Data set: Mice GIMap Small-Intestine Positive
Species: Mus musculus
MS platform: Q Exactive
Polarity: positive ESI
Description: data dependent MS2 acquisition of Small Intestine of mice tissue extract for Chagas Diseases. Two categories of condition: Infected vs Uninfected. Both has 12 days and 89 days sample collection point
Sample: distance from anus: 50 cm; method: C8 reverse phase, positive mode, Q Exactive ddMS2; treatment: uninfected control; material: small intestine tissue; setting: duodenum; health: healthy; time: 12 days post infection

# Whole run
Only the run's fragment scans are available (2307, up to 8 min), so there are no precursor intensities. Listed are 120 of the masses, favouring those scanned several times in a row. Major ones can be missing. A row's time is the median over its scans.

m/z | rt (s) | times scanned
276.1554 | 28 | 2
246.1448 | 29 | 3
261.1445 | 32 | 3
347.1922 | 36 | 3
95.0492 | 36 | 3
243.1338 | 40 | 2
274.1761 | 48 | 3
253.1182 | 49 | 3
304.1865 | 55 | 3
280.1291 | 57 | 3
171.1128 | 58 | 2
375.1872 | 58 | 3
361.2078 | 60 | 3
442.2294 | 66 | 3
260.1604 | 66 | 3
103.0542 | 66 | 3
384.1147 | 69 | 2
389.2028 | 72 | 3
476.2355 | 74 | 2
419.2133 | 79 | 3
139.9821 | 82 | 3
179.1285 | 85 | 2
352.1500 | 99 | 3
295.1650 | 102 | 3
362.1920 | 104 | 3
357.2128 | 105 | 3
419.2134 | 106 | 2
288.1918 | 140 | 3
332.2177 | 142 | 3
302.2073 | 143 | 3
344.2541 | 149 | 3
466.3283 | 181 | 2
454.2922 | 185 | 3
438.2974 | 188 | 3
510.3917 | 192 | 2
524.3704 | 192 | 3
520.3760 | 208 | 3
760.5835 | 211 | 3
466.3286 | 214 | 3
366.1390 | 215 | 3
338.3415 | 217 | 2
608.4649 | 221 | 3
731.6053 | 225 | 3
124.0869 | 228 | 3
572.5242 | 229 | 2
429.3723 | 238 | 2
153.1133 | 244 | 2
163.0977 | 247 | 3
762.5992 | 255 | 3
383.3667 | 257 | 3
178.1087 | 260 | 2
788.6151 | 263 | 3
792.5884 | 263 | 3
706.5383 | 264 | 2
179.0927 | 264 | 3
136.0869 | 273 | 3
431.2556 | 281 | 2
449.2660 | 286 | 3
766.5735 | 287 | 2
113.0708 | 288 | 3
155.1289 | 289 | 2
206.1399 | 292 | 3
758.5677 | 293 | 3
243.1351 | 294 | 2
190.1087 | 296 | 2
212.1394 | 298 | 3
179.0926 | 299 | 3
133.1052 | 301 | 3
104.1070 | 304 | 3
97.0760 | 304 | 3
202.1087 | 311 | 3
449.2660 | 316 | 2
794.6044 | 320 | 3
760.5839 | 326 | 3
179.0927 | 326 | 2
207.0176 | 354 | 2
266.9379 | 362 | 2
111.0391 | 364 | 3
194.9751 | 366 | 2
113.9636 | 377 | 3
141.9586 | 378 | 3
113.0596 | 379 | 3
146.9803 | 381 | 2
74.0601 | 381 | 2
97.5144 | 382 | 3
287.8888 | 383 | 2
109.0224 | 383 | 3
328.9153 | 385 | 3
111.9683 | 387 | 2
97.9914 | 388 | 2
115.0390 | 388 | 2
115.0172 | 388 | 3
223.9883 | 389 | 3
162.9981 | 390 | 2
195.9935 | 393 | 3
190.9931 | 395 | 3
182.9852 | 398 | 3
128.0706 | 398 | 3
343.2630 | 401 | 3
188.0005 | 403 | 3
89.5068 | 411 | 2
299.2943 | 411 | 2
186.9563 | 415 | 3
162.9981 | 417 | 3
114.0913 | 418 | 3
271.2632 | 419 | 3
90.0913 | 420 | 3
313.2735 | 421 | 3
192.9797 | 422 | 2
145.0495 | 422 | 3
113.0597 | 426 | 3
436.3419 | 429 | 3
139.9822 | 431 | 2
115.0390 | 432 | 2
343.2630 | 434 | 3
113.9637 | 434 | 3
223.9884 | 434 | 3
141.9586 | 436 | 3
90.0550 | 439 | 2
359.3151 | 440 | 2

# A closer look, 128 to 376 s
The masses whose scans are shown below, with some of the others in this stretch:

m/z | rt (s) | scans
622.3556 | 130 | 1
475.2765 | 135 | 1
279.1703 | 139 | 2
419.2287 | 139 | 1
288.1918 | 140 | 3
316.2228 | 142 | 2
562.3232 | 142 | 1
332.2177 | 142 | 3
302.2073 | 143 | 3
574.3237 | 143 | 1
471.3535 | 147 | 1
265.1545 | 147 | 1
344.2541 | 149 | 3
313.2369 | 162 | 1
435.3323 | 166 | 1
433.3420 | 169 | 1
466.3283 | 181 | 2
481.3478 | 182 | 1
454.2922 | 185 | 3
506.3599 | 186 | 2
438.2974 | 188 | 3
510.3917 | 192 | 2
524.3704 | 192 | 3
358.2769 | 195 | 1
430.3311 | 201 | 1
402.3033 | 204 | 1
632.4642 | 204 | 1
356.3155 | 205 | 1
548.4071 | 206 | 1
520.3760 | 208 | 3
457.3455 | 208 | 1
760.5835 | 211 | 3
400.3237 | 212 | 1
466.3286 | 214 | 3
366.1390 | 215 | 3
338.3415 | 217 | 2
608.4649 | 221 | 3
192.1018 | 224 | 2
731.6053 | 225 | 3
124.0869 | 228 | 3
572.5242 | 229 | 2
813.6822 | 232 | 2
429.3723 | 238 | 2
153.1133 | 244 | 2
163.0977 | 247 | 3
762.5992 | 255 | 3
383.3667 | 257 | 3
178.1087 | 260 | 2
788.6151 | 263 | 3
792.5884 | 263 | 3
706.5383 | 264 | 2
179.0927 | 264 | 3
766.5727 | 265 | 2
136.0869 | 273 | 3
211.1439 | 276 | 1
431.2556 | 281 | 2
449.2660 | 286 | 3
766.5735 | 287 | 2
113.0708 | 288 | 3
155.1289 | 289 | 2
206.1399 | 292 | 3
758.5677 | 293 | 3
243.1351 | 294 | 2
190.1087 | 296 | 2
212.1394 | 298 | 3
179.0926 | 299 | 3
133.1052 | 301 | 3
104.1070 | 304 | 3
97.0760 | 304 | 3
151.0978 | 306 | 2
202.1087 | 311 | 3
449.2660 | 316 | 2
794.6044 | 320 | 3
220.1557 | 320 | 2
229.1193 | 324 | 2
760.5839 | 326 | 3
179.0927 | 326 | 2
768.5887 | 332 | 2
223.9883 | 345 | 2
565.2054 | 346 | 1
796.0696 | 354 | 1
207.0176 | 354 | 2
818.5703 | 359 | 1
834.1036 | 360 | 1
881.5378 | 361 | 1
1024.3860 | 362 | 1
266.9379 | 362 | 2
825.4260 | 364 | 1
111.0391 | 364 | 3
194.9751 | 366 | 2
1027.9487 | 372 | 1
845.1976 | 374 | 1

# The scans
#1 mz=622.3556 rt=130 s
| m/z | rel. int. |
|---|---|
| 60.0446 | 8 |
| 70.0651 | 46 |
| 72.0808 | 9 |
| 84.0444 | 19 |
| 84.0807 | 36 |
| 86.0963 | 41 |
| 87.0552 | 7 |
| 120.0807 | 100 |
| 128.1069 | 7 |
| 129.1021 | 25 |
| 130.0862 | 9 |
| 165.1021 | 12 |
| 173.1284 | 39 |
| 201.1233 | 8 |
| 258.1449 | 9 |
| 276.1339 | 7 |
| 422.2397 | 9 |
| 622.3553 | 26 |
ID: C29H48N7O8+; most likely C29H47N7O8 as [M+H]+. No structure assigned. Confidence 0.94.
Structure candidates for C29H47N7O8 [M+H]+, most likely first: CCC(C)C(NC(=O)C(N)CO)C(=O)NC(Cc1ccccc1)C(=O)NC(CCC(N)=O)C(=O)NC(CCCCN)C(=O)O (in silico): 0.19; something else: 0.81
Peak assignments: m/z 60.0446 C2H6NO+; m/z 70.0651 C4H8N+; m/z 72.0808 C4H10N+; m/z 84.0444 C4H6NO+; m/z 84.0807 C5H10N+; m/z 86.0963 C5H12N+; m/z 87.0552 C3H7N2O+; m/z 120.0807 C8H10N+; m/z 128.1069 C7H14NO+; m/z 129.1021 C6H13N2O+; m/z 130.0862 C6H12NO2+; m/z 165.1021 C9H13N2O+; m/z 173.1284 C8H17N2O2+; m/z 201.1233 C9H17N2O3+; m/z 258.1449 C11H20N3O4+; m/z 276.1339 C14H18N3O3+; m/z 422.2397 C20H32N5O5+; m/z 622.3553 C29H48N7O8+ (precursor)

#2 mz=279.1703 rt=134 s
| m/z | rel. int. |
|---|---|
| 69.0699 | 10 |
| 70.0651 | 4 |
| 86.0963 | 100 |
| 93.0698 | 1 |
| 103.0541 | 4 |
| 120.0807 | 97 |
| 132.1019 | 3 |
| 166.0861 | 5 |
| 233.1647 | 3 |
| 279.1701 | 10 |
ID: C15H22N2O3, seen as [M+H]+. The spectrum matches H-Leu-Phe-OH, C(C(C)C)C(N)C(=O)NC(Cc1ccccc1)C(=O)O (MSI level 2). A positional isomer or stereoisomer could give the same spectrum.
Peak assignments: m/z 69.0699 C5H9+; m/z 86.0963 C5H12N+; m/z 103.0541 C8H7+; m/z 120.0807 C8H10N+; m/z 166.0861 C9H12NO2+; m/z 279.1701 C15H23N2O3+ (precursor)

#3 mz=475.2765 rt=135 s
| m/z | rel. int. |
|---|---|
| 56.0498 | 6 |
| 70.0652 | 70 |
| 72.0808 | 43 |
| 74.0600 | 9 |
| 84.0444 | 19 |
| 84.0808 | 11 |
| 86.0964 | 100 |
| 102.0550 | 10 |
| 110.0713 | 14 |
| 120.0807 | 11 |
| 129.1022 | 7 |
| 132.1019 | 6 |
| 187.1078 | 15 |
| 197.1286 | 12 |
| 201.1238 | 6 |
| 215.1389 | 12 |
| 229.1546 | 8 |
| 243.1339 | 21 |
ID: Tentative composition C21H39N4O8+. Another ion of the same compound would help confirm this. Confidence 0.83.
Peak assignments: m/z 56.0498 C3H6N+; m/z 70.0652 C4H8N+; m/z 72.0808 C4H10N+; m/z 74.0600 C3H8NO+; m/z 84.0444 C4H6NO+; m/z 84.0808 C5H10N+; m/z 86.0964 C5H12N+; m/z 102.0550 C4H8NO2+; m/z 110.0713 C5H8N3+; m/z 120.0807 C8H10N+; m/z 129.1022 C6H13N2O+; m/z 132.1019 C6H14NO2+; m/z 187.1078 C8H15N2O3+; m/z 197.1286 C10H17N2O2+; m/z 201.1238 C9H17N2O3+; m/z 215.1389 C10H19N2O3+; m/z 229.1546 C11H21N2O3+; m/z 243.1339 C11H19N2O4+

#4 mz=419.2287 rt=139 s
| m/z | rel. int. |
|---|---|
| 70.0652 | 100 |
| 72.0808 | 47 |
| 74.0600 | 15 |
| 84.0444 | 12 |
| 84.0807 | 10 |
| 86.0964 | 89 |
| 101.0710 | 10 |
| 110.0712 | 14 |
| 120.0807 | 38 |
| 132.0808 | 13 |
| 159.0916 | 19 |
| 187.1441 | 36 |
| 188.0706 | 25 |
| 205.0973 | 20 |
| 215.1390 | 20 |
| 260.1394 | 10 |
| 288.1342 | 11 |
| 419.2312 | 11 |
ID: C21H31N4O5+; most likely C21H30N4O5 as [M+H]+. No structure assigned. Confidence 0.84.
Structure candidates for C21H30N4O5 [M+H]+, most likely first: CCC(C)C(N)C(=O)NC(C(=O)NC(Cc1c[nH]c2ccccc12)C(=O)O)C(C)O: 0.19; something else: 0.81
Peak assignments: m/z 70.0652 C4H8N+; m/z 72.0808 C4H10N+; m/z 74.0600 C3H8NO+; m/z 84.0444 C4H6NO+; m/z 84.0807 C5H10N+; m/z 86.0964 C5H12N+; m/z 101.0710 C4H9N2O+; m/z 110.0712 C5H8N3+; m/z 120.0807 C8H10N+; m/z 132.0808 C9H10N+; m/z 159.0916 C10H11N2+; m/z 187.1441 C9H19N2O2+; m/z 188.0706 C11H10NO2+; m/z 205.0973 C11H13N2O2+; m/z 215.1390 C10H19N2O3+; m/z 260.1394 C14H18N3O2+; m/z 288.1342 C15H18N3O3+; m/z 419.2312 C21H31N4O5+ (precursor)

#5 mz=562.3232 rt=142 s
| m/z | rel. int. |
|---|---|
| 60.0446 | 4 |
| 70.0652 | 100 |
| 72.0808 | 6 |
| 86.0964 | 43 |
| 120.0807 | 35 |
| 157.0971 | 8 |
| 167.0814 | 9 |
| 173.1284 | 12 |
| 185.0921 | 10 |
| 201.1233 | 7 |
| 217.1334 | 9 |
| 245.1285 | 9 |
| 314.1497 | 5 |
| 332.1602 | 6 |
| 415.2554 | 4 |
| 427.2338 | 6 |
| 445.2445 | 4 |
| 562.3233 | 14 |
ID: C28H44N5O7+; most likely C28H43N5O7 as [M+H]+. No structure assigned. Confidence 0.99.
Structure candidates for C28H43N5O7 [M+H]+, most likely first: CCC(C)C(NC(=O)C(CO)NC(=O)C1CCCN1C(=O)C(N)Cc1ccccc1)C(=O)NC(C(=O)O)C(C)C (in silico): 0.19; something else: 0.81
Peak assignments: m/z 70.0652 C4H8N+; m/z 72.0808 C4H10N+; m/z 86.0964 C5H12N+; m/z 120.0807 C8H10N+; m/z 157.0971 C7H13N2O2+; m/z 167.0814 C8H11N2O2+; m/z 173.1284 C8H17N2O2+; m/z 185.0921 C8H13N2O3+; m/z 201.1233 C9H17N2O3+; m/z 217.1334 C13H17N2O+; m/z 245.1285 C14H17N2O2+; m/z 314.1497 C17H20N3O3+; m/z 332.1602 C17H22N3O4+; m/z 415.2554 C19H35N4O6+; m/z 427.2338 C23H31N4O4+; m/z 445.2445 C23H33N4O5+; m/z 562.3233 C28H44N5O7+ (precursor)

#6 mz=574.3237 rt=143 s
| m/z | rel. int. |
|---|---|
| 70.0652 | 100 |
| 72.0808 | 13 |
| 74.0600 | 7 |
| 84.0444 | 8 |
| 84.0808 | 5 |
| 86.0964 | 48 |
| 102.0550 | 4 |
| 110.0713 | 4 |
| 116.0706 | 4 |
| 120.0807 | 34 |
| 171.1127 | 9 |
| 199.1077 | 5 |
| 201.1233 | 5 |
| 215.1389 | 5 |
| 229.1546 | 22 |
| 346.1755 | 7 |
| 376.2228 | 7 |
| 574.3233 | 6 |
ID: C29H44N5O7+; most likely C29H43N5O7 as [M+H]+. No structure assigned. Confidence 0.99.
Peak assignments: m/z 70.0652 C4H8N+; m/z 72.0808 C4H10N+; m/z 74.0600 C3H8NO+; m/z 84.0444 C4H6NO+; m/z 84.0808 C5H10N+; m/z 86.0964 C5H12N+; m/z 110.0713 C5H8N3+; m/z 120.0807 C8H10N+; m/z 171.1127 C8H15N2O2+; m/z 199.1077 C9H15N2O3+; m/z 201.1233 C9H17N2O3+; m/z 215.1389 C10H19N2O3+; m/z 229.1546 C11H21N2O3+; m/z 346.1755 C18H24N3O4+; m/z 376.2228 C20H30N3O4+; m/z 574.3233 C29H44N5O7+ (precursor)

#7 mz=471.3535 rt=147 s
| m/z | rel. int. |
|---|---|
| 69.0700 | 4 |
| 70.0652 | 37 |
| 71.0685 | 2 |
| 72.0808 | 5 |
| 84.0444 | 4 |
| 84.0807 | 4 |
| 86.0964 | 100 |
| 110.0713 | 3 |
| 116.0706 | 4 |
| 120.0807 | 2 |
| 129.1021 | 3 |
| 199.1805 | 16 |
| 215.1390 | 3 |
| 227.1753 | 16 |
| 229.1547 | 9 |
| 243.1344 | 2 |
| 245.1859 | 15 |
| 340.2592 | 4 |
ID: C24H47N4O5+; most likely C24H46N4O5 as [M+H]+. No structure assigned. Confidence 0.99.
Peak assignments: m/z 70.0652 C4H8N+; m/z 72.0808 C4H10N+; m/z 84.0807 C5H10N+; m/z 86.0964 C5H12N+; m/z 116.0706 C5H10NO2+; m/z 199.1805 C11H23N2O+; m/z 227.1753 C12H23N2O2+; m/z 229.1547 C11H21N2O3+; m/z 245.1859 C12H25N2O3+

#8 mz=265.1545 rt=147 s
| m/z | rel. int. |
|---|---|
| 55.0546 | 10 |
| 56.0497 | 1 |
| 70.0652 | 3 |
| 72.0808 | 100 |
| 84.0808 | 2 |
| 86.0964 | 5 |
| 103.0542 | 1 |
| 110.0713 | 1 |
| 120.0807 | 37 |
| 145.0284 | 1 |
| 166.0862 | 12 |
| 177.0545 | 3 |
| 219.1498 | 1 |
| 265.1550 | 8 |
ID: Composition C14H21N2O3+; not identified further. Confidence 1.00.
Peak assignments: m/z 55.0546 C4H7+; m/z 72.0808 C4H10N+; m/z 86.0964 C5H12N+; m/z 120.0807 C8H10N+; m/z 166.0862 C9H12NO2+; m/z 265.1550 C14H21N2O3+ (precursor)

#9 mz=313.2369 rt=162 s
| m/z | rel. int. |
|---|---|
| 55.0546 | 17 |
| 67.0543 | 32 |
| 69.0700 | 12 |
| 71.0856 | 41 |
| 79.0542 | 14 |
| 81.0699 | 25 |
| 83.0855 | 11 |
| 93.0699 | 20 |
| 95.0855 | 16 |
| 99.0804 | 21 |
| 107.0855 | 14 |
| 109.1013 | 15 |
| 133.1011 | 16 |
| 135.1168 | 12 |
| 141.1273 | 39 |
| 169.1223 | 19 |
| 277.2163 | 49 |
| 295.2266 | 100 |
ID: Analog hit: FA 18:2;O | [M+H]+ | delta +15.9949 | +O. Likely C18H32O4, observed as [M+H]+. Treat the relationship as a lead only.
Peak assignments: m/z 55.0546 C4H7+; m/z 67.0543 C5H7+; m/z 69.0700 C5H9+; m/z 71.0856 C5H11+; m/z 79.0542 C6H7+; m/z 81.0699 C6H9+; m/z 83.0855 C6H11+; m/z 93.0699 C7H9+; m/z 95.0855 C7H11+; m/z 99.0804 C6H11O+; m/z 107.0855 C8H11+; m/z 109.1013 C8H13+; m/z 133.1011 C10H13+; m/z 135.1168 C10H15+; m/z 169.1223 C10H17O2+; m/z 277.2163 C18H29O2+; m/z 295.2266 C18H31O3+

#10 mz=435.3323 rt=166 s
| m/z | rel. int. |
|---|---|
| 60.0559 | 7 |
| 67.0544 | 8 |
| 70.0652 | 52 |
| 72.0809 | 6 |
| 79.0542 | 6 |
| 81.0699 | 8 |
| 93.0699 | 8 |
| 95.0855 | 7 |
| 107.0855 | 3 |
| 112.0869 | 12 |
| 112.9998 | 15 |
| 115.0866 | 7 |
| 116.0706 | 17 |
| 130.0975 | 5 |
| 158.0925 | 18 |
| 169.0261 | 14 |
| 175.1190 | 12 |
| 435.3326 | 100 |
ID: C24H43N4O3+; most likely C24H42N4O3 as [M+H]+. No structure assigned. Confidence 0.98. Likely class: Carboxylic acids and derivatives.
Peak assignments: m/z 67.0544 C5H7+; m/z 70.0652 C4H8N+; m/z 72.0809 C4H10N+; m/z 79.0542 C6H7+; m/z 81.0699 C6H9+; m/z 93.0699 C7H9+; m/z 95.0855 C7H11+; m/z 107.0855 C8H11+; m/z 112.0869 C5H10N3+; m/z 115.0866 C5H11N2O+; m/z 116.0706 C5H10NO2+; m/z 130.0975 C5H12N3O+; m/z 158.0925 C6H12N3O2+; m/z 175.1190 C6H15N4O2+; m/z 435.3326 C24H43N4O3+ (precursor)

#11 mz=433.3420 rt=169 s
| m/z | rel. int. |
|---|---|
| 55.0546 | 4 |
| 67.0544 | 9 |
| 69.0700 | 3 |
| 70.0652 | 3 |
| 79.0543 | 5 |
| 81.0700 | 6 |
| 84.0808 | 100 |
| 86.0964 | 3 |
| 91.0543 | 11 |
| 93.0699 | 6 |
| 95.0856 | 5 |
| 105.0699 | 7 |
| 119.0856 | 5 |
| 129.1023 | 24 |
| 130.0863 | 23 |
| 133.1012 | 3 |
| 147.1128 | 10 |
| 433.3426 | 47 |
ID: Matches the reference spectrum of FA 20:4 amide of lysine: C26H44N2O3, ion [M+H]+.
Peak assignments: m/z 55.0546 C4H7+; m/z 67.0544 C5H7+; m/z 69.0700 C5H9+; m/z 79.0543 C6H7+; m/z 81.0700 C6H9+; m/z 84.0808 C5H10N+; m/z 91.0543 C7H7+; m/z 93.0699 C7H9+; m/z 95.0856 C7H11+; m/z 105.0699 C8H9+; m/z 119.0856 C9H11+; m/z 129.1023 C6H13N2O+; m/z 130.0863 C6H12NO2+; m/z 133.1012 C10H13+; m/z 147.1128 C6H15N2O2+; m/z 433.3426 C26H45N2O3+ (precursor)

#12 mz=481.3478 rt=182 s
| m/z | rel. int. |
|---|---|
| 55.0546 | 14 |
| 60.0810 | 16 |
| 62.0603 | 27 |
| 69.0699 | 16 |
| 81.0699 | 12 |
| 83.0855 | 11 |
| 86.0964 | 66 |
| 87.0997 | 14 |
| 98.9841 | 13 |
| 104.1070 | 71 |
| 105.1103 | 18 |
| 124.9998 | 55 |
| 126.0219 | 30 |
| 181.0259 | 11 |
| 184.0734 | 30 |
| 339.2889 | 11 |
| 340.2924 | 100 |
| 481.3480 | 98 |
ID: Composition C24H51NO6P+; not identified further. The selected precursor is its M+1 isotope peak. Confidence 0.94.

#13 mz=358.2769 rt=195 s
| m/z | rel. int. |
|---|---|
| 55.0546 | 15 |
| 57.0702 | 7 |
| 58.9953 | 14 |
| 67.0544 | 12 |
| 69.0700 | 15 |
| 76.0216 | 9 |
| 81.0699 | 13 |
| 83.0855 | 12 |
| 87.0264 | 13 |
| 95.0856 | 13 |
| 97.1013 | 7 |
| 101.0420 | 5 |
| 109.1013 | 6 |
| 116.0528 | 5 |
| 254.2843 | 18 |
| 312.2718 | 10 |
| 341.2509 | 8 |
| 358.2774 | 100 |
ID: C20H40NO2S+; most likely C20H39NO2S as [M+H]+. No structure assigned. Confidence 0.84.
Structure candidates for C20H39NO2S [M+H]+, most likely first: CCCCCCCCCCCCCCCC1NC(C(=O)OC)CS1 (in silico): 0.17; CCCCCCCCCCCCCCCCC1NC(C(=O)O)CS1 (in silico): 0.04; something else: 0.79
Peak assignments: m/z 55.0546 C4H7+; m/z 57.0702 C4H9+; m/z 58.9953 C2H3S+; m/z 67.0544 C5H7+; m/z 69.0700 C5H9+; m/z 76.0216 C2H6NS+; m/z 81.0699 C6H9+; m/z 83.0855 C6H11+; m/z 87.0264 C4H7S+; m/z 95.0856 C7H11+; m/z 97.1013 C7H13+; m/z 101.0420 C5H9S+; m/z 109.1013 C8H13+; m/z 116.0528 C5H10NS+; m/z 254.2843 C17H36N+; m/z 312.2718 C19H38NS+; m/z 341.2509 C20H37O2S+; m/z 358.2774 C20H40NO2S+ (precursor)

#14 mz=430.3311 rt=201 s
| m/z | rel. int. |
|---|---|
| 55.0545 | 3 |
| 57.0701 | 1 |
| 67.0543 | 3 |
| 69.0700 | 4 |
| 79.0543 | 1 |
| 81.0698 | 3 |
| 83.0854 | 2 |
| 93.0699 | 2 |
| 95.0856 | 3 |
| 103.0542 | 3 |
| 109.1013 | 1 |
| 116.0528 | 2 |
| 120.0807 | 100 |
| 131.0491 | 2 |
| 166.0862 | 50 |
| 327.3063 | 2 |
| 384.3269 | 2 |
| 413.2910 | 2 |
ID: C27H44NO3+; most likely C27H43NO3 as [M+H]+. No structure assigned. Confidence 0.97. Likely class: Carboxylic acids and derivatives.
Peak assignments: m/z 120.0807 C8H10N+; m/z 166.0862 C9H12NO2+

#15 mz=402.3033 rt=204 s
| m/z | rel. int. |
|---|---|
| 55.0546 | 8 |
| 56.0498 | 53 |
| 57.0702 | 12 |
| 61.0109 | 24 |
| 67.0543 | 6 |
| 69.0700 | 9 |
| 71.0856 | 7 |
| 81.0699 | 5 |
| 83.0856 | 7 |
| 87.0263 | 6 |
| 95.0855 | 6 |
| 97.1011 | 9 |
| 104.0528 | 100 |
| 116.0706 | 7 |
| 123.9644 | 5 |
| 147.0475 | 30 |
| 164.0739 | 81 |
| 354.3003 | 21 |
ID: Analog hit: Met-C16:0 | CCCCCCCCCCCCCCCC(=O)NC(CCSC)C(=O)O | [M+H]+ | delta +14.0157 | +CH2. So [M+H]+ of C22H43NO3S. Probably one more CH2 (methylated form or homolog); the site is not known.
Peak assignments: m/z 55.0546 C4H7+; m/z 56.0498 C3H6N+; m/z 57.0702 C4H9+; m/z 61.0109 C2H5S+; m/z 67.0543 C5H7+; m/z 69.0700 C5H9+; m/z 71.0856 C5H11+; m/z 81.0699 C6H9+; m/z 83.0856 C6H11+; m/z 87.0263 C4H7S+; m/z 95.0855 C7H11+; m/z 97.1011 C7H13+; m/z 104.0528 C4H10NS+; m/z 116.0706 C5H10NO2+; m/z 147.0475 C6H11O2S+; m/z 164.0739 C6H14NO2S+; m/z 354.3003 C21H40NO3+

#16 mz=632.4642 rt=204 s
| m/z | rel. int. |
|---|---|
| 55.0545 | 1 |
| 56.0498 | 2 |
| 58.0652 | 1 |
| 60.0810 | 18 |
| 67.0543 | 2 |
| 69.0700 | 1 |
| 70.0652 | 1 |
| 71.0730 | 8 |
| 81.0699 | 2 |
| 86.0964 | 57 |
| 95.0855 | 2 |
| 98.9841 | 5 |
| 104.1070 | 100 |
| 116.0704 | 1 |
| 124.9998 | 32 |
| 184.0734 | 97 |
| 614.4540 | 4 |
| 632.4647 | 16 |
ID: Likely the lipid LPC 26:2 (C34H66NO7P, [M+H]+). Confidence 0.71.
Peak assignments: m/z 60.0810 C3H10N+; m/z 86.0964 C5H12N+; m/z 98.9841 H4O4P+; m/z 104.1070 C5H14NO+; m/z 124.9998 C2H6O4P+; m/z 184.0734 C5H15NO4P+; m/z 632.4647 C34H67NO7P+ (precursor)

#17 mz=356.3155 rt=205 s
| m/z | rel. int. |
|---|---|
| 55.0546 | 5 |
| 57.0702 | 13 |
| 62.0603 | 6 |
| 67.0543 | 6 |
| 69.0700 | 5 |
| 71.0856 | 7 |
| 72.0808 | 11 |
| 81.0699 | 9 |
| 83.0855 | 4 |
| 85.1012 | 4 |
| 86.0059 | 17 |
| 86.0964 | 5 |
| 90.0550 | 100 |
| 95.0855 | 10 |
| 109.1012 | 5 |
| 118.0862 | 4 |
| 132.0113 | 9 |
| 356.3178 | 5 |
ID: C21H42NO3+; most likely C21H41NO3 as [M+H]+. No structure assigned. Confidence 0.97. Likely class: Carboxylic acids and derivatives.
Structure candidates for C21H41NO3 [M+H]+, most likely first: N-Stearoyl alanine, CCCCCCCCCCCCCCCCCC(=O)NC(C)C(=O)O: 0.27; 2-[methyl(octadecanoyl)amino]acetic acid, CCCCCCCCCCCCCCCCCC(=O)N(C)CC(=O)O: 0.16; something else: 0.57
Peak assignments: m/z 55.0546 C4H7+; m/z 57.0702 C4H9+; m/z 62.0603 C2H8NO+; m/z 67.0543 C5H7+; m/z 69.0700 C5H9+; m/z 71.0856 C5H11+; m/z 72.0808 C4H10N+; m/z 81.0699 C6H9+; m/z 83.0855 C6H11+; m/z 86.0964 C5H12N+; m/z 90.0550 C3H8NO2+; m/z 95.0855 C7H11+; m/z 109.1012 C8H13+; m/z 356.3178 C21H42NO3+ (precursor)

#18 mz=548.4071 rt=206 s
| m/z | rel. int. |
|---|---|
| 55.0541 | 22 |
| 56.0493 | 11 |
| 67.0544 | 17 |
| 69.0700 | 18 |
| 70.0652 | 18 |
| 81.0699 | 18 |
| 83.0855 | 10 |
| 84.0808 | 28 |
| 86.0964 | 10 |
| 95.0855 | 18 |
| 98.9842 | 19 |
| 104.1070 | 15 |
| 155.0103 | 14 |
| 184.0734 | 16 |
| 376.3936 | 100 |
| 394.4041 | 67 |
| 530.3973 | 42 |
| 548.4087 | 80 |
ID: Lipid LPE O-24:2 (C29H58NO6P, [M+H]+); chains and positions are not fixed. Confidence 0.91.
Peak assignments: m/z 55.0541 C4H7+; m/z 56.0493 C3H6N+; m/z 67.0544 C5H7+; m/z 69.0700 C5H9+; m/z 70.0652 C4H8N+; m/z 81.0699 C6H9+; m/z 83.0855 C6H11+; m/z 84.0808 C5H10N+; m/z 86.0964 C5H12N+; m/z 95.0855 C7H11+; m/z 98.9842 H4O4P+; m/z 104.1070 C5H14NO+; m/z 155.0103 C3H8O5P+; m/z 184.0734 C5H15NO4P+; m/z 376.3936 C26H50N+; m/z 394.4041 C26H52NO+; m/z 530.3973 C29H57NO5P+; m/z 548.4087 C29H59NO6P+ (precursor)

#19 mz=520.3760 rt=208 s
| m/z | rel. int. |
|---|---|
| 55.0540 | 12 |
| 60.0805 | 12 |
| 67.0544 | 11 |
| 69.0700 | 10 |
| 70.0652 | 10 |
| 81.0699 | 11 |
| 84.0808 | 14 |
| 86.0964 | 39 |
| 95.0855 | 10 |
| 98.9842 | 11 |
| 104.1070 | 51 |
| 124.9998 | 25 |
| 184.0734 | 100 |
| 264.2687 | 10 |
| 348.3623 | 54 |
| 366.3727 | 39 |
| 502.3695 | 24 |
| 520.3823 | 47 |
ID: Composition C27H55NO6P+; not identified further. Confidence 0.96. Likely class: Glycerophospholipids.
Peak assignments: m/z 55.0540 C4H7+; m/z 60.0805 C3H10N+; m/z 67.0544 C5H7+; m/z 69.0700 C5H9+; m/z 70.0652 C4H8N+; m/z 81.0699 C6H9+; m/z 84.0808 C5H10N+; m/z 86.0964 C5H12N+; m/z 95.0855 C7H11+; m/z 98.9842 H4O4P+; m/z 104.1070 C5H14NO+; m/z 124.9998 C2H6O4P+; m/z 184.0734 C5H15NO4P+; m/z 264.2687 C18H34N+; m/z 348.3623 C24H46N+; m/z 366.3727 C24H48NO+; m/z 520.3823 C27H55NO6P+ (precursor)

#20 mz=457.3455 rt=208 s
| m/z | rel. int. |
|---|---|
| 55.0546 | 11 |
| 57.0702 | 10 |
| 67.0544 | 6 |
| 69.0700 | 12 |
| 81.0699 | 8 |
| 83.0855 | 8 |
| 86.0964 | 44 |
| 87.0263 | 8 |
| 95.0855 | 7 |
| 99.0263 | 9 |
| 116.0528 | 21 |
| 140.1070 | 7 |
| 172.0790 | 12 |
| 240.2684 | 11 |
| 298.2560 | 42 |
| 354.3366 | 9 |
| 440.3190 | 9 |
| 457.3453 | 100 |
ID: C25H49N2O3S+; most likely C25H48N2O3S as [M+H]+. No structure assigned. Confidence 0.91.
Peak assignments: m/z 55.0546 C4H7+; m/z 57.0702 C4H9+; m/z 67.0544 C5H7+; m/z 69.0700 C5H9+; m/z 81.0699 C6H9+; m/z 83.0855 C6H11+; m/z 86.0964 C5H12N+; m/z 87.0263 C4H7S+; m/z 95.0855 C7H11+; m/z 99.0263 C5H7S+; m/z 116.0528 C5H10NS+; m/z 140.1070 C8H14NO+; m/z 172.0790 C8H14NOS+; m/z 240.2684 C16H34N+; m/z 298.2560 C18H36NS+; m/z 354.3366 C22H44NO2+; m/z 440.3190 C25H46NO3S+; m/z 457.3453 C25H49N2O3S+ (precursor)

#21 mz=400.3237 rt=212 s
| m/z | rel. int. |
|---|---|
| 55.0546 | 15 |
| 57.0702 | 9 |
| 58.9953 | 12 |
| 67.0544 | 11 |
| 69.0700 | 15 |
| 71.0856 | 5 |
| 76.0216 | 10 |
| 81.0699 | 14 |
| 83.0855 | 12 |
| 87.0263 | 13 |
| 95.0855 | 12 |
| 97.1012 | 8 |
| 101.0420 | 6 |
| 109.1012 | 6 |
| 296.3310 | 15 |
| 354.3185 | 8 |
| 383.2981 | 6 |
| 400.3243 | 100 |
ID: C23H46NO2S+; most likely C23H45NO2S as [M+H]+. No structure assigned. Confidence 0.84.
Structure candidates for C23H45NO2S [M+H]+, most likely first: CCCCCCCCCCCCCCCCCCCC1NC(C(=O)O)CS1 (in silico): 0.19; something else: 0.81
Peak assignments: m/z 55.0546 C4H7+; m/z 57.0702 C4H9+; m/z 58.9953 C2H3S+; m/z 67.0544 C5H7+; m/z 69.0700 C5H9+; m/z 71.0856 C5H11+; m/z 76.0216 C2H6NS+; m/z 81.0699 C6H9+; m/z 83.0855 C6H11+; m/z 87.0263 C4H7S+; m/z 95.0855 C7H11+; m/z 97.1012 C7H13+; m/z 101.0420 C5H9S+; m/z 109.1012 C8H13+; m/z 296.3310 C20H42N+; m/z 354.3185 C22H44NS+; m/z 383.2981 C23H43O2S+; m/z 400.3243 C23H46NO2S+ (precursor)

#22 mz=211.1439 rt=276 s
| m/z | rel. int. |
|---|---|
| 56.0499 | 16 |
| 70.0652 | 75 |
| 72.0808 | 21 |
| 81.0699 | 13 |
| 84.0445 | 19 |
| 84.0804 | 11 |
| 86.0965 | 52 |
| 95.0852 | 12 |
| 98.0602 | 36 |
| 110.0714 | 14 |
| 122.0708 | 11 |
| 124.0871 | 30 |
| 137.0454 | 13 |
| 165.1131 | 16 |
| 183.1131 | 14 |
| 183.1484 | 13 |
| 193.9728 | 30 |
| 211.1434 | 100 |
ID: C11H19N2O2+; most likely C11H18N2O2 as [M+H]+. No structure assigned. Confidence 0.84.
Structure candidates for C11H18N2O2 [M+H]+, most likely first: Cyclo(proline-leucine), CC(C)CC1NC(=O)C2CCCN2C1=O: 0.48; something else: 0.52
Peak assignments: m/z 56.0499 C3H6N+; m/z 70.0652 C4H8N+; m/z 72.0808 C4H10N+; m/z 81.0699 C6H9+; m/z 84.0445 C4H6NO+; m/z 84.0804 C5H10N+; m/z 86.0965 C5H12N+; m/z 95.0852 C7H11+; m/z 98.0602 C5H8NO+; m/z 183.1131 C9H15N2O2+; m/z 183.1484 C10H19N2O+; m/z 211.1434 C11H19N2O2+ (precursor)

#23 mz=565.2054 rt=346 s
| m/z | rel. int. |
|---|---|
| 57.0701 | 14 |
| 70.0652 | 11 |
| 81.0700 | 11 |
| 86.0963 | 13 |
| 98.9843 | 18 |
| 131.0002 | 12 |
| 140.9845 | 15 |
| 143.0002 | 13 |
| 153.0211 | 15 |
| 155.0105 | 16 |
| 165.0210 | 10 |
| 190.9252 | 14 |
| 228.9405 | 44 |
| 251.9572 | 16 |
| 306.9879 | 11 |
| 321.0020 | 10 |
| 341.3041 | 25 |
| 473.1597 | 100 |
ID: Fragments with one fitting formula: 86.0963 C5H12N+, 81.0700 C6H9+, 70.0652 C4H8N+, 57.0701 C4H9+.

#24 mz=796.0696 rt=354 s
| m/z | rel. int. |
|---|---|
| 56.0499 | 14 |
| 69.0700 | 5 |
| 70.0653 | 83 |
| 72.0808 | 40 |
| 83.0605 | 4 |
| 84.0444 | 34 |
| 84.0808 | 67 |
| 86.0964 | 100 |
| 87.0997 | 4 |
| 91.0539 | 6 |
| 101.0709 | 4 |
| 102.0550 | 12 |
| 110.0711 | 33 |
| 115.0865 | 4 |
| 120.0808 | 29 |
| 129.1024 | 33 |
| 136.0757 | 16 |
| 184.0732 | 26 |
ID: Fragments with one fitting formula: 136.0757 C8H10NO+, 129.1024 C6H13N2O+, 120.0808 C8H10N+, 110.0711 C5H8N3+, 102.0550 C4H8NO2+, 91.0539 C7H7+, 86.0964 C5H12N+, 84.0808 C5H10N+, 84.0444 C4H6NO+, 72.0808 C4H10N+, 70.0653 C4H8N+, 56.0499 C3H6N+. Commonly read as 136.0757 (tyrosine immonium), 120.0808 (phenylalanine immonium), 110.0711 (histidine immonium), though other structures fit.

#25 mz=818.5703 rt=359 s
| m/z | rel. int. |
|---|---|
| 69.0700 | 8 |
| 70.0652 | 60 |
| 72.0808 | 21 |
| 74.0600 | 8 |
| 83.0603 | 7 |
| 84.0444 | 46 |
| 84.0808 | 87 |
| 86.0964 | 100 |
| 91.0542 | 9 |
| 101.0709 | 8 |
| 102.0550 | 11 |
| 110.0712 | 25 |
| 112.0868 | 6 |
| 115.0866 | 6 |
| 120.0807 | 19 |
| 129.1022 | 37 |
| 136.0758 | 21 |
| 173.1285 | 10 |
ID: Fragments with one fitting formula: 173.1285 C8H17N2O2+, 136.0758 C8H10NO+, 129.1022 C6H13N2O+, 120.0807 C8H10N+, 115.0866 C5H11N2O+, 112.0868 C5H10N3+, 110.0712 C5H8N3+, 102.0550 C4H8NO2+, 101.0709 C4H9N2O+, 91.0542 C7H7+, 86.0964 C5H12N+, 84.0808 C5H10N+, 84.0444 C4H6NO+, 83.0603 C4H7N2+, 74.0600 C3H8NO+, 72.0808 C4H10N+, 70.0652 C4H8N+, 69.0700 C5H9+. Commonly read as 136.0758 (tyrosine immonium), 120.0807 (phenylalanine immonium), 110.0712 (histidine immonium), though other structures fit.

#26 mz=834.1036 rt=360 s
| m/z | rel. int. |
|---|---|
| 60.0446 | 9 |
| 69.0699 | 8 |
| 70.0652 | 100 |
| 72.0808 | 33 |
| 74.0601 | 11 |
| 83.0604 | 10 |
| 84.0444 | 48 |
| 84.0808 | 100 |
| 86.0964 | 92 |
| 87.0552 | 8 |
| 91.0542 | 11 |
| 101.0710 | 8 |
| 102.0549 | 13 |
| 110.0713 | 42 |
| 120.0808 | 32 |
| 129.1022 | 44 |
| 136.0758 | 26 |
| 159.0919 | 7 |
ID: Fragments with one fitting formula: 159.0919 C10H11N2+, 136.0758 C8H10NO+, 129.1022 C6H13N2O+, 120.0808 C8H10N+, 110.0713 C5H8N3+, 102.0549 C4H8NO2+, 101.0710 C4H9N2O+, 91.0542 C7H7+, 87.0552 C3H7N2O+, 86.0964 C5H12N+, 84.0808 C5H10N+, 84.0444 C4H6NO+, 83.0604 C4H7N2+, 74.0601 C3H8NO+, 72.0808 C4H10N+, 70.0652 C4H8N+, 69.0699 C5H9+, 60.0446 C2H6NO+. Commonly read as 136.0758 (tyrosine immonium), 120.0808 (phenylalanine immonium), 110.0713 (histidine immonium), though other structures fit.

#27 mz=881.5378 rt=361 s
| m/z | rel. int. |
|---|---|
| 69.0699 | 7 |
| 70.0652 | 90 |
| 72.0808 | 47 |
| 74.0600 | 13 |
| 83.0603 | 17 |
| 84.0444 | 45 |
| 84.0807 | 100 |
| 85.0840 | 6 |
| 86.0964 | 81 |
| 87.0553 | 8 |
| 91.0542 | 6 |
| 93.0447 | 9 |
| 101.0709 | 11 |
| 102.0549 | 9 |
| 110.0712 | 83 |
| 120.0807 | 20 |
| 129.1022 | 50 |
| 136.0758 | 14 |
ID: Fragments with one fitting formula: 136.0758 C8H10NO+, 129.1022 C6H13N2O+, 120.0807 C8H10N+, 110.0712 C5H8N3+, 102.0549 C4H8NO2+, 101.0709 C4H9N2O+, 93.0447 C5H5N2+, 91.0542 C7H7+, 87.0553 C3H7N2O+, 86.0964 C5H12N+, 84.0807 C5H10N+, 84.0444 C4H6NO+, 83.0603 C4H7N2+, 74.0600 C3H8NO+, 72.0808 C4H10N+, 70.0652 C4H8N+, 69.0699 C5H9+. Commonly read as 120.0807 (phenylalanine immonium), 110.0712 (histidine immonium), 86.0964 (leucine or isoleucine immonium), though other structures fit.

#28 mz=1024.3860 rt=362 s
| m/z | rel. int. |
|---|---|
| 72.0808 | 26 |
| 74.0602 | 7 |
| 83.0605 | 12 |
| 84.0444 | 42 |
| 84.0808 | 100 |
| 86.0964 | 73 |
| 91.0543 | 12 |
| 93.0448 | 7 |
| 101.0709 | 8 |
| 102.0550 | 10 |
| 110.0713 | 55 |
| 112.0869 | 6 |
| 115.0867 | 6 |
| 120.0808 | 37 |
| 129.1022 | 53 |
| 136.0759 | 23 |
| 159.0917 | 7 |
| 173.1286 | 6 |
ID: Fragments with one fitting formula: 173.1286 C8H17N2O2+, 159.0917 C10H11N2+, 136.0759 C8H10NO+, 129.1022 C6H13N2O+, 120.0808 C8H10N+, 115.0867 C5H11N2O+, 112.0869 C5H10N3+, 110.0713 C5H8N3+, 102.0550 C4H8NO2+, 101.0709 C4H9N2O+, 93.0448 C5H5N2+, 91.0543 C7H7+, 86.0964 C5H12N+, 84.0808 C5H10N+, 84.0444 C4H6NO+, 83.0605 C4H7N2+, 74.0602 C3H8NO+, 72.0808 C4H10N+. Commonly read as 136.0759 (tyrosine immonium), 120.0808 (phenylalanine immonium), 110.0713 (histidine immonium), though other structures fit.

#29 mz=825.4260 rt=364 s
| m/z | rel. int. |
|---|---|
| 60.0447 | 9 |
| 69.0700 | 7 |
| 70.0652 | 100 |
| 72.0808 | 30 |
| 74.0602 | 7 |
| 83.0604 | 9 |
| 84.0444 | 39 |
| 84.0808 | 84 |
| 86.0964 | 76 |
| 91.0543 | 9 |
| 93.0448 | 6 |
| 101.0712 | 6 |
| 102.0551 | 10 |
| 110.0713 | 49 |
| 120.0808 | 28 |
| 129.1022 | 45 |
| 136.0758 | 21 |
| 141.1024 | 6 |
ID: Fragments with one fitting formula: 141.1024 C7H13N2O+, 136.0758 C8H10NO+, 129.1022 C6H13N2O+, 120.0808 C8H10N+, 110.0713 C5H8N3+, 102.0551 C4H8NO2+, 101.0712 C4H9N2O+, 93.0448 C5H5N2+, 91.0543 C7H7+, 86.0964 C5H12N+, 84.0808 C5H10N+, 84.0444 C4H6NO+, 83.0604 C4H7N2+, 74.0602 C3H8NO+, 72.0808 C4H10N+, 70.0652 C4H8N+, 69.0700 C5H9+, 60.0447 C2H6NO+. Commonly read as 136.0758 (tyrosine immonium), 120.0808 (phenylalanine immonium), 110.0713 (histidine immonium), though other structures fit.

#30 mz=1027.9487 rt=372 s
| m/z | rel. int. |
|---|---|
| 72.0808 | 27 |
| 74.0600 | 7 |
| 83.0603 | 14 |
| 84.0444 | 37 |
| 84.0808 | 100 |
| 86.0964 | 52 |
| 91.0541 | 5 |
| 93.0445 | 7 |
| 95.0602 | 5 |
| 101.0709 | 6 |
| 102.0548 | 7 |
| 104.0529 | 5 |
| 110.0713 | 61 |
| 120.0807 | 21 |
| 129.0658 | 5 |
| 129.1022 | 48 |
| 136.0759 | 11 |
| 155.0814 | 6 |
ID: Fragments with one fitting formula: 155.0814 C7H11N2O2+, 136.0759 C8H10NO+, 129.1022 C6H13N2O+, 129.0658 C5H9N2O2+, 120.0807 C8H10N+, 110.0713 C5H8N3+, 102.0548 C4H8NO2+, 101.0709 C4H9N2O+, 95.0602 C5H7N2+, 93.0445 C5H5N2+, 91.0541 C7H7+, 86.0964 C5H12N+, 84.0808 C5H10N+, 84.0444 C4H6NO+, 83.0603 C4H7N2+, 74.0600 C3H8NO+, 72.0808 C4H10N+. Commonly read as 120.0807 (phenylalanine immonium), 110.0713 (histidine immonium), 86.0964 (leucine or isoleucine immonium), though other structures fit.

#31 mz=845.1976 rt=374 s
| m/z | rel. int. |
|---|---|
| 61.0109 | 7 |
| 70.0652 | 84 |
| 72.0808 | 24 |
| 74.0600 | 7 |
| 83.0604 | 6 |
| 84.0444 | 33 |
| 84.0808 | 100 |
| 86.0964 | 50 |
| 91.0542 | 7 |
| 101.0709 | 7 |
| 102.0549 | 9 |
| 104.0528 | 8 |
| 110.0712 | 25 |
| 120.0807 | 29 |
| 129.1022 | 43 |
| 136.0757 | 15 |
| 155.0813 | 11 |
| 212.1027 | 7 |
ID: Fragments with one fitting formula: 155.0813 C7H11N2O2+, 136.0757 C8H10NO+, 129.1022 C6H13N2O+, 120.0807 C8H10N+, 110.0712 C5H8N3+, 102.0549 C4H8NO2+, 101.0709 C4H9N2O+, 91.0542 C7H7+, 86.0964 C5H12N+, 84.0808 C5H10N+, 84.0444 C4H6NO+, 83.0604 C4H7N2+, 74.0600 C3H8NO+, 72.0808 C4H10N+, 70.0652 C4H8N+. Commonly read as 120.0807 (phenylalanine immonium), 110.0712 (histidine immonium), 86.0964 (leucine or isoleucine immonium), though other structures fit.

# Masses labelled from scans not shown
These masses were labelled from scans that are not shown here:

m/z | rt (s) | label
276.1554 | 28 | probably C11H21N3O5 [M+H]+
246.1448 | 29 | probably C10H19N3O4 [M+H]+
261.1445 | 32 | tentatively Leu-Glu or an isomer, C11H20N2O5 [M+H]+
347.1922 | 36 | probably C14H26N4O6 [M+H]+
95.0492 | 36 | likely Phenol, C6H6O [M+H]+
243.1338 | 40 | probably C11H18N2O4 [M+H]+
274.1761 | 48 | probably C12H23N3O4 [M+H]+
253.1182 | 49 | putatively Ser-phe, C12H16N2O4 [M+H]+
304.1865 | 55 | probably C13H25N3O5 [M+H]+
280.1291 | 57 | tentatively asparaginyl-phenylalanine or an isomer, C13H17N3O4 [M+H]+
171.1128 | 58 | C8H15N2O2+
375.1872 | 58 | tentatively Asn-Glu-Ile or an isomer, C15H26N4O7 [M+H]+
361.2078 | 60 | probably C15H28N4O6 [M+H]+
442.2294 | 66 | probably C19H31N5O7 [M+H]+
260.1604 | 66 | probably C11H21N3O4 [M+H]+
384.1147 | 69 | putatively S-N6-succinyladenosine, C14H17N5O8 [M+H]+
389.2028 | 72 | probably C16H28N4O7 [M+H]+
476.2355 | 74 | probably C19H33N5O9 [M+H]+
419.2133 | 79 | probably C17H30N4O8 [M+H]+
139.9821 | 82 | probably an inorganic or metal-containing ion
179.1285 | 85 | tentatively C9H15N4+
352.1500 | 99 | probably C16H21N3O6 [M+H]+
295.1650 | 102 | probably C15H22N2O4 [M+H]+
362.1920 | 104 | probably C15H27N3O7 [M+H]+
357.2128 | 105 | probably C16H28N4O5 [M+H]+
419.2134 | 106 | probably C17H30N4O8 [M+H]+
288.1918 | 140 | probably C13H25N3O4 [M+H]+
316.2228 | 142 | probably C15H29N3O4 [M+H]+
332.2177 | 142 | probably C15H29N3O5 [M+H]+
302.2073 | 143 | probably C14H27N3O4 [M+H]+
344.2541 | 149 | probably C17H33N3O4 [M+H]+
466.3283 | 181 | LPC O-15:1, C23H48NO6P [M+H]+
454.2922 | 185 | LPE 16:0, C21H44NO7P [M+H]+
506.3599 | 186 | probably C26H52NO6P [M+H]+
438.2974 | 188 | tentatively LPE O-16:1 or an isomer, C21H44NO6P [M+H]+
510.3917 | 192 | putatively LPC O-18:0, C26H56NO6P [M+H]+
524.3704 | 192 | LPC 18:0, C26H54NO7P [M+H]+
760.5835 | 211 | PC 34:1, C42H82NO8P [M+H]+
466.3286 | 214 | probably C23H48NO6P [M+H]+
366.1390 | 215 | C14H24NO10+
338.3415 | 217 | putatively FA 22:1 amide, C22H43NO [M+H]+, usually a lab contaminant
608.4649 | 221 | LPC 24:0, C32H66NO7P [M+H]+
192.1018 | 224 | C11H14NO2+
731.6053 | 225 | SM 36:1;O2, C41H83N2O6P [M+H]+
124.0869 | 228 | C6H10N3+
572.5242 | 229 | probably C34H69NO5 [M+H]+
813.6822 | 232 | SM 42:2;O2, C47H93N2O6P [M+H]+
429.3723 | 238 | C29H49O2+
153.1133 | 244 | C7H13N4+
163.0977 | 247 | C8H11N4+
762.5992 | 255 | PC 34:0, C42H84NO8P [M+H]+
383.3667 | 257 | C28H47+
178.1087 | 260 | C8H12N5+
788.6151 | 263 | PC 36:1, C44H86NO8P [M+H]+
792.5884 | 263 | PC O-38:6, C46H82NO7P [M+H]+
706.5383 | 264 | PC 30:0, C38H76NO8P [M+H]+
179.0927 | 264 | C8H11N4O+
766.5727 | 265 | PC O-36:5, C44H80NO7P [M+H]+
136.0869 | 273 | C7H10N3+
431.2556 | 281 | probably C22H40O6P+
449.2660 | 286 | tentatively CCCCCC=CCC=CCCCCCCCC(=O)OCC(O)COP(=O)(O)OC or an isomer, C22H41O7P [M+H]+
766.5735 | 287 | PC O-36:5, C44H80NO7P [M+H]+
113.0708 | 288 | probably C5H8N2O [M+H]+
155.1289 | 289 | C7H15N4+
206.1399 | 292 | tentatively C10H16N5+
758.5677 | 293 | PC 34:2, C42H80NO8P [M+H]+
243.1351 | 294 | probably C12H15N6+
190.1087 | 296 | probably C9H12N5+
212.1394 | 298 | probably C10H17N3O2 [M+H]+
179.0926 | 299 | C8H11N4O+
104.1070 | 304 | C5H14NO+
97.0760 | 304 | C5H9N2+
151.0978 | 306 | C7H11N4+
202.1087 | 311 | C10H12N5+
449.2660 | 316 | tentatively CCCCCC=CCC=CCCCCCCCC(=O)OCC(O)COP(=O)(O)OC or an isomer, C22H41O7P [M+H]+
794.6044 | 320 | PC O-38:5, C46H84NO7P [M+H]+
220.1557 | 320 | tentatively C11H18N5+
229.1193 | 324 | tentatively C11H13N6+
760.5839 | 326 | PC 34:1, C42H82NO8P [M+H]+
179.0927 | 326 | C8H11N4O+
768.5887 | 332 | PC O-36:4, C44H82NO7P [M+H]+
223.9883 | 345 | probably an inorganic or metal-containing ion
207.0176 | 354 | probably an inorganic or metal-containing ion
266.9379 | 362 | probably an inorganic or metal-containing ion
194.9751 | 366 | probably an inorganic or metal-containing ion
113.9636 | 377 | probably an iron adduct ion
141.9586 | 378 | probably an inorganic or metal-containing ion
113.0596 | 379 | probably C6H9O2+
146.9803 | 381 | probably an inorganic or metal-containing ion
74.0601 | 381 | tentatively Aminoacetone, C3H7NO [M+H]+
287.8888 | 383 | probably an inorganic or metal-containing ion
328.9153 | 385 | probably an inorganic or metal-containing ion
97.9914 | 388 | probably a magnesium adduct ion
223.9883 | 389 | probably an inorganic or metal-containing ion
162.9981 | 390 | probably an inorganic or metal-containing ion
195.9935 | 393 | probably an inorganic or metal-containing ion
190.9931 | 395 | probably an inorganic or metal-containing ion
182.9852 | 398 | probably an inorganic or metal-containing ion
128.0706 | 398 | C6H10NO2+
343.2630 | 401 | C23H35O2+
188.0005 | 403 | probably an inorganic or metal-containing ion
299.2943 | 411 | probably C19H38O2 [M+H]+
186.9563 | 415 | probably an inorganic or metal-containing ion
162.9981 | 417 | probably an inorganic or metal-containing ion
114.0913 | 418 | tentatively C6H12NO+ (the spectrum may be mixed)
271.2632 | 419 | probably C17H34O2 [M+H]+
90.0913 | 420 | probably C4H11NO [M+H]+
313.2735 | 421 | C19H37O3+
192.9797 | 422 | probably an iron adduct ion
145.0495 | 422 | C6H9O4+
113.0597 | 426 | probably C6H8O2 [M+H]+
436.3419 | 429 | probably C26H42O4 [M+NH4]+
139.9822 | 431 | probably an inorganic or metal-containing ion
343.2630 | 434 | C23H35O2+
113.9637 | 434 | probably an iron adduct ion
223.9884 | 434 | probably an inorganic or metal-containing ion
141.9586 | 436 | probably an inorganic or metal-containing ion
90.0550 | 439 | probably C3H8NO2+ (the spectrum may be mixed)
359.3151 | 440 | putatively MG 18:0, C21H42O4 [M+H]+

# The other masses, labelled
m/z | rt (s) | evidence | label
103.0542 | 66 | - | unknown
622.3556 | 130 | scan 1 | probably C29H47N7O8 [M+H]+
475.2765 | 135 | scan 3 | tentatively C21H39N4O8+
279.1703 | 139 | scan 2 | putatively H-Leu-Phe-OH or an isomer, C15H22N2O3 [M+H]+
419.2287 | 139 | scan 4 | probably C21H30N4O5 [M+H]+
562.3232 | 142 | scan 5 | probably C28H43N5O7 [M+H]+
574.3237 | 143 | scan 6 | probably C29H43N5O7 [M+H]+
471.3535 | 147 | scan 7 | probably C24H46N4O5 [M+H]+
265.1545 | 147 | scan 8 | C14H21N2O3+
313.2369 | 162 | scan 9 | probably C18H32O4 [M+H]+
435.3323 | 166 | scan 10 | probably C24H42N4O3 [M+H]+
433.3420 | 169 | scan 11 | putatively FA 20:4 amide of lysine, C26H44N2O3 [M+H]+
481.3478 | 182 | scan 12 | perhaps an isotope peak of C24H51NO6P+
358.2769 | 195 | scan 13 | probably C20H39NO2S [M+H]+
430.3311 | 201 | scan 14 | probably C27H43NO3 [M+H]+
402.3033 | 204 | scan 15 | probably C22H43NO3S [M+H]+
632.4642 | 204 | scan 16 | likely LPC 26:2, C34H66NO7P [M+H]+
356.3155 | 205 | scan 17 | probably C21H41NO3 [M+H]+
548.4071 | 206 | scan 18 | LPE O-24:2, C29H58NO6P [M+H]+
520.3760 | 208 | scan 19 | C27H55NO6P+
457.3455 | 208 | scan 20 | probably C25H48N2O3S [M+H]+
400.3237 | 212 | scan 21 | probably C23H45NO2S [M+H]+
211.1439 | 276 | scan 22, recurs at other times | probably C11H18N2O2 [M+H]+ (perhaps background, or a peak's tail)
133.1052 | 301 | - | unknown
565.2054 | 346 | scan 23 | unknown
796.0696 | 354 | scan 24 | unknown
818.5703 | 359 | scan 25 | unknown
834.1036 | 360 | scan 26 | unknown
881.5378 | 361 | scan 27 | unknown
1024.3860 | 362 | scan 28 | unknown
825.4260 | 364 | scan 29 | unknown
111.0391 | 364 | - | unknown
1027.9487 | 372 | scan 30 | unknown
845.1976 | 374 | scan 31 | unknown
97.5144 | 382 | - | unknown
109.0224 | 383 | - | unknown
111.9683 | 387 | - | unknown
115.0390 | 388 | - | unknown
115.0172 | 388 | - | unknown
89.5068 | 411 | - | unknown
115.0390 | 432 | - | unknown